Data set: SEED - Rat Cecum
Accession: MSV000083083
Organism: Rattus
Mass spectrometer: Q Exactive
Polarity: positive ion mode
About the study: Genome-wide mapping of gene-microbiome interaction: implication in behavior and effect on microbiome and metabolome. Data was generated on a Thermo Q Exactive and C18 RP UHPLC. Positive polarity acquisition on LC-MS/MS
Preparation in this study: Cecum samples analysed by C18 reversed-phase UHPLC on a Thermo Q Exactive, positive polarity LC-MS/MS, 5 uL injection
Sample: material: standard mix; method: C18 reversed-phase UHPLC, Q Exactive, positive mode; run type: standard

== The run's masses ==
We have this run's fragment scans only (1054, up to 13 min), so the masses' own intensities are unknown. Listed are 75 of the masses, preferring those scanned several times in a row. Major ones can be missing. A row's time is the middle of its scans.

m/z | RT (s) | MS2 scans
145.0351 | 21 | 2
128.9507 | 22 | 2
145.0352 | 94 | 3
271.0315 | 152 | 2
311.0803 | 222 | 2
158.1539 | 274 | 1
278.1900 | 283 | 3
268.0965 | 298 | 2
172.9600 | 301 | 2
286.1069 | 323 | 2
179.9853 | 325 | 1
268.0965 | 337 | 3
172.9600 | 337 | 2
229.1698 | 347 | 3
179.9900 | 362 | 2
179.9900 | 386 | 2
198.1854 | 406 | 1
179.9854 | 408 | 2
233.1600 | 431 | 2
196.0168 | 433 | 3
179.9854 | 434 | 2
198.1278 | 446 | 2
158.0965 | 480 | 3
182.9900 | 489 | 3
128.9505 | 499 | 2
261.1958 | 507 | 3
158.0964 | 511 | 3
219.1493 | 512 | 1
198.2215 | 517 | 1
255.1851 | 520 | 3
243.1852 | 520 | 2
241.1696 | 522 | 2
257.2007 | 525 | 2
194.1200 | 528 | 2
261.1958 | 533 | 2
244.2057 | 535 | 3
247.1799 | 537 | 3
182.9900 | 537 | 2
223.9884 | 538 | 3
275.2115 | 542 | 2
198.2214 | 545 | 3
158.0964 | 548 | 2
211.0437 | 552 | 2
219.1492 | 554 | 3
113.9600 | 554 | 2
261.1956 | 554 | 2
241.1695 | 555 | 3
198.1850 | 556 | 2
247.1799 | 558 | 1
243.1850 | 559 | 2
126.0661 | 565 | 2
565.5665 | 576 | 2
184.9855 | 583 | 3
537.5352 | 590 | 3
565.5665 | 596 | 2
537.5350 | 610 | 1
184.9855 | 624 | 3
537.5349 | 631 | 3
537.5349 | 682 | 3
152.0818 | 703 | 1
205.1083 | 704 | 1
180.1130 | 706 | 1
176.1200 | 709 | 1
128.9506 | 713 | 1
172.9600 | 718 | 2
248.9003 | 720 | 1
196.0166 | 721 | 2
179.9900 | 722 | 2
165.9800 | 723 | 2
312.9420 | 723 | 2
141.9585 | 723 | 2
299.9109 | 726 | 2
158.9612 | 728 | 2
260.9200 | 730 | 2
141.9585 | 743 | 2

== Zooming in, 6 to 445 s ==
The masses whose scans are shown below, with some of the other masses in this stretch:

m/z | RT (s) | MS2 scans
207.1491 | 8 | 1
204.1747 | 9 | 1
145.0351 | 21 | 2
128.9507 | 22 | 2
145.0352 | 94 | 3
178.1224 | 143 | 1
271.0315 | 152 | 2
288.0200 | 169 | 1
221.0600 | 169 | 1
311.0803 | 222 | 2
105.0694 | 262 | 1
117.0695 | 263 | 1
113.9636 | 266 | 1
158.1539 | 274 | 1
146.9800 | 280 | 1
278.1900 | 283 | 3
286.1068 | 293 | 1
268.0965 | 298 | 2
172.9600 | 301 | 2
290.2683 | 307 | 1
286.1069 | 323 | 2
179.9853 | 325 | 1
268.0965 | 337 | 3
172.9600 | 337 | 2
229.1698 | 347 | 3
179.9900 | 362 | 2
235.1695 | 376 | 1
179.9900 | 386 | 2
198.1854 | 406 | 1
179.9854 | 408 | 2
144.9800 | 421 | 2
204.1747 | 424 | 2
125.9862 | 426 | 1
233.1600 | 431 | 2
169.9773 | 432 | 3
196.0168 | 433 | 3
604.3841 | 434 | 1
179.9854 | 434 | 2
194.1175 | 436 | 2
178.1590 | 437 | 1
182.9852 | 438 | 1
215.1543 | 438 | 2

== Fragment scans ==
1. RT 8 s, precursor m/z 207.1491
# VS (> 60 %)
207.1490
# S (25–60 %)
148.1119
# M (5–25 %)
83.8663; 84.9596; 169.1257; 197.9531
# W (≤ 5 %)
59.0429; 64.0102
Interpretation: C12H19N2O+; most likely C12H18N2O as [M+H]+. No structure assigned.
Structure candidates for C12H18N2O [M+H]+, most likely first:
- CCN(CNC(C)=O)c1cccc(C)c1 (in silico), p=0.12
- other, p=0.88
Peak assignments:
- 207.1490 C12H19N2O+ (precursor)
- 148.1119 C10H14N+ loss of C2H5NO

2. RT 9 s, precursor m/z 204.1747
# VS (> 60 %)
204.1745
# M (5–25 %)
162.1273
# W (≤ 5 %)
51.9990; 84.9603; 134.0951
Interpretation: Ion formula C14H22N+; adduct and structure open.

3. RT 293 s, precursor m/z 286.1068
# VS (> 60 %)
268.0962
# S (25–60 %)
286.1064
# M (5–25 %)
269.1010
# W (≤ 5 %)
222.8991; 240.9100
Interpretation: [M+H]+ of C16H15NO4, probably Coumarin 343, O=C(O)c1cc2cc3c4c(c2oc1=O)CCCN4CCC3.
Structure candidates for C16H15NO4 [M+H]+, most likely first:
- Coumarin 343, O=C(O)c1cc2cc3c4c(c2oc1=O)CCCN4CCC3, p=0.76
- other, p=0.24
Peak assignments:
- 286.1064 C16H16NO4+ (precursor)
- 268.0962 C16H14NO3+ loss of H2O

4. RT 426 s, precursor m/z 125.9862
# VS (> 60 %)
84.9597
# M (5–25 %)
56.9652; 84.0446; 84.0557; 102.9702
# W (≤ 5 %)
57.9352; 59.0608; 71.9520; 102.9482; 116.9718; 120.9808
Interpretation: Likely calcium adduct ion: CaC3H4NO2+.

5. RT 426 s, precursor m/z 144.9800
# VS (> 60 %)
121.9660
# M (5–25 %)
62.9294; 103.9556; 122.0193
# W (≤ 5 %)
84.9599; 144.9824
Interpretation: Likely inorganic or metal-containing ion. This scan alone may not settle the call.

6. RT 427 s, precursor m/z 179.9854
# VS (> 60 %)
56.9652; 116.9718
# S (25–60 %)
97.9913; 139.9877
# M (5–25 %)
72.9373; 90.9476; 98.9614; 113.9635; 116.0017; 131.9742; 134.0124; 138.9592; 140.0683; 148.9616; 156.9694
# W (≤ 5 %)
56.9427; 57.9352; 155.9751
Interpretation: Likely inorganic or metal-containing ion.

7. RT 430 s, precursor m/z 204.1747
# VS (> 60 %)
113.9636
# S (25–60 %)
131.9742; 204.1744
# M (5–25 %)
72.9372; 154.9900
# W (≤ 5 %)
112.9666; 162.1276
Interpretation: Ion formula probably C14H22N+. This ion alone may not settle the call. Much of the strong signal is not assigned to this ion.

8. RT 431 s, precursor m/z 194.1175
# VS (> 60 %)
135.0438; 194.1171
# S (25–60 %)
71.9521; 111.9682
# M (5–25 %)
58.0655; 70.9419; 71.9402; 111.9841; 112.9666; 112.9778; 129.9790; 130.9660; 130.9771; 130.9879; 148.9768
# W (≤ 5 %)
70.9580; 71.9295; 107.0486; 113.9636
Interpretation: C11H16NO2+; most likely C11H16NO2 as [M]+. No structure assigned.

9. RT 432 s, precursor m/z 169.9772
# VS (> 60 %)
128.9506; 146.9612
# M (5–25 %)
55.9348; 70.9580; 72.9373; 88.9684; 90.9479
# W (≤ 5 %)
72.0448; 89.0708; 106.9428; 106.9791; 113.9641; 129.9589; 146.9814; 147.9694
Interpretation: Likely inorganic or metal-containing ion.

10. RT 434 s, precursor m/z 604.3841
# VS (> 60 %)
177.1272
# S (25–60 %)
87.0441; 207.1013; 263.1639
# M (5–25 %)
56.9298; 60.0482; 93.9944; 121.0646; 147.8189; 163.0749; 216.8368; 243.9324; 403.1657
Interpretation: [M+NH4]+ of C34H50O8, probably Cc1cc(CCC(=O)OCCOCCOCCOC(=O)CCc2cc(C)c(O)c(C(C)(C)C)c2)cc(C(C)(C)C)c1O.
Structure candidates for C34H50O8 [M+NH4]+, most likely first:
- Cc1cc(CCC(=O)OCCOCCOCCOC(=O)CCc2cc(C)c(O)c(C(C)(C)C)c2)cc(C(C)(C)C)c1O, p=0.83
- other, p=0.17
Peak assignments:
- 263.1639 C16H23O3+ (piece *CCOC(=O)CCc1cc(C)c(O)c(C(C)(C)C)c1)
- 207.1013 C12H15O3+
- 177.1272 C12H17O+ (piece *Cc1cc(C)c(O)c(C(C)(C)C)c1)
- 163.0749 C10H11O2+
- 121.0646 C8H9O+
- 87.0441 C4H7O2+

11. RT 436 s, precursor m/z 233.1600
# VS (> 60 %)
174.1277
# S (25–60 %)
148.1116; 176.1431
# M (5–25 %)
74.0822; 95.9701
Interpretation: No confident formula. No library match.

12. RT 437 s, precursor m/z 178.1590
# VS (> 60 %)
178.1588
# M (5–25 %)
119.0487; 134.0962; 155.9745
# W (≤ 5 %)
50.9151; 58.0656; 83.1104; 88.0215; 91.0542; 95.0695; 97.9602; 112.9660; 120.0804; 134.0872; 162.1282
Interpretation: Ion formula probably C12H20N+.

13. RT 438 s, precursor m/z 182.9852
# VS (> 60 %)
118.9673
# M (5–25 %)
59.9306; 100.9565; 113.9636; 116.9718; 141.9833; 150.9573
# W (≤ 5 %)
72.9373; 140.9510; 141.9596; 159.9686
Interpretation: Likely inorganic or metal-containing ion.

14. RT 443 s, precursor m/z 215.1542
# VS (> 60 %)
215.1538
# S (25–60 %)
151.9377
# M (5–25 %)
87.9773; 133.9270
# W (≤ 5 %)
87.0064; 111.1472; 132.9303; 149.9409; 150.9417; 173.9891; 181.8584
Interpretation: Likely inorganic or metal-containing ion.

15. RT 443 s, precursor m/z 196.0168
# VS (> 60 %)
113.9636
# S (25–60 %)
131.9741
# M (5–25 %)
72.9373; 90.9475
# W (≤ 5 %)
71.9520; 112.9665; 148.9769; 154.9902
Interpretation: Likely inorganic or metal-containing ion.

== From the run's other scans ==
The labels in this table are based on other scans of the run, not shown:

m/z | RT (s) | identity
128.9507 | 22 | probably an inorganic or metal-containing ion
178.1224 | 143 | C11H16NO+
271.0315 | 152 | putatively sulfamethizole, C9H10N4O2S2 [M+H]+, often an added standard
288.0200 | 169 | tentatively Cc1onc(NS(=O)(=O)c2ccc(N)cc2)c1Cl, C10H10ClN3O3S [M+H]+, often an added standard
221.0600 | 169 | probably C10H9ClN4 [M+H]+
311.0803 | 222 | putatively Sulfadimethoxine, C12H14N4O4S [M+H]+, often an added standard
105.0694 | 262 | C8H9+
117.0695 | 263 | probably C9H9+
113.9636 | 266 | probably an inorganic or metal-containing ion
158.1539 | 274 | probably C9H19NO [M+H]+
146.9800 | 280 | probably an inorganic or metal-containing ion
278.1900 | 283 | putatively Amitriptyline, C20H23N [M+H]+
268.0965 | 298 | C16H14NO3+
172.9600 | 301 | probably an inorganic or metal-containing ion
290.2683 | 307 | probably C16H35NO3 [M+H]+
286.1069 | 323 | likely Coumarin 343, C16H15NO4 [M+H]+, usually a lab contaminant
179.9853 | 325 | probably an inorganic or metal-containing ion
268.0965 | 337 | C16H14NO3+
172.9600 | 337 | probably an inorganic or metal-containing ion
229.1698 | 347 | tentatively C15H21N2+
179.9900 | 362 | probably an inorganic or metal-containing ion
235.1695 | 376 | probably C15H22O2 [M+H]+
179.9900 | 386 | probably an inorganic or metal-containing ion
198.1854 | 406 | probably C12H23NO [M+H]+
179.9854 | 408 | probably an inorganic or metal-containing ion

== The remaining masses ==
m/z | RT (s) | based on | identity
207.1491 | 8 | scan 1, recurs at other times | probably C12H18N2O [M+H]+ (perhaps background, or a peak's tail)
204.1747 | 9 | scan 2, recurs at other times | probably C14H22N+ (perhaps background, or a peak's tail)
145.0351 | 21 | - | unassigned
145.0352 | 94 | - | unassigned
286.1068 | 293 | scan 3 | likely Coumarin 343, C16H15NO4 [M+H]+, usually a lab contaminant
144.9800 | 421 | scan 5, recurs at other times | probably an inorganic or metal-containing ion (perhaps background, or a peak's tail)
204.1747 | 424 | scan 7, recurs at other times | tentatively C14H22N+ (the spectrum may be mixed) (perhaps background, or a peak's tail)
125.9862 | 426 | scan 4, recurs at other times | probably a calcium adduct ion (perhaps background, or a peak's tail)
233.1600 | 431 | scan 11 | unassigned
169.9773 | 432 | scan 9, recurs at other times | probably an inorganic or metal-containing ion (perhaps background, or a peak's tail)
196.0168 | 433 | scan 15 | probably an inorganic or metal-containing ion
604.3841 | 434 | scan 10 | likely Cc1cc(CCC(=O)OCCOCCOCCOC(=O)CCc2cc(C)c(O)c(C(C)(C)C)c2)cc(C(C)(C)C)c1O, C34H50O8 [M+NH4]+, usually a lab contaminant
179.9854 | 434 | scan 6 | probably an inorganic or metal-containing ion
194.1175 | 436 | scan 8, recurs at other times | probably C11H16NO2 [M]+ (perhaps background, or a peak's tail)
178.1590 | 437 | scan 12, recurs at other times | tentatively C12H20N+ (perhaps background, or a peak's tail)
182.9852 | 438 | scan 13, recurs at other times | probably an inorganic or metal-containing ion (perhaps background, or a peak's tail)
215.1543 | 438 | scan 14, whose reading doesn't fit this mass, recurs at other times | unassigned (perhaps background, or a peak's tail)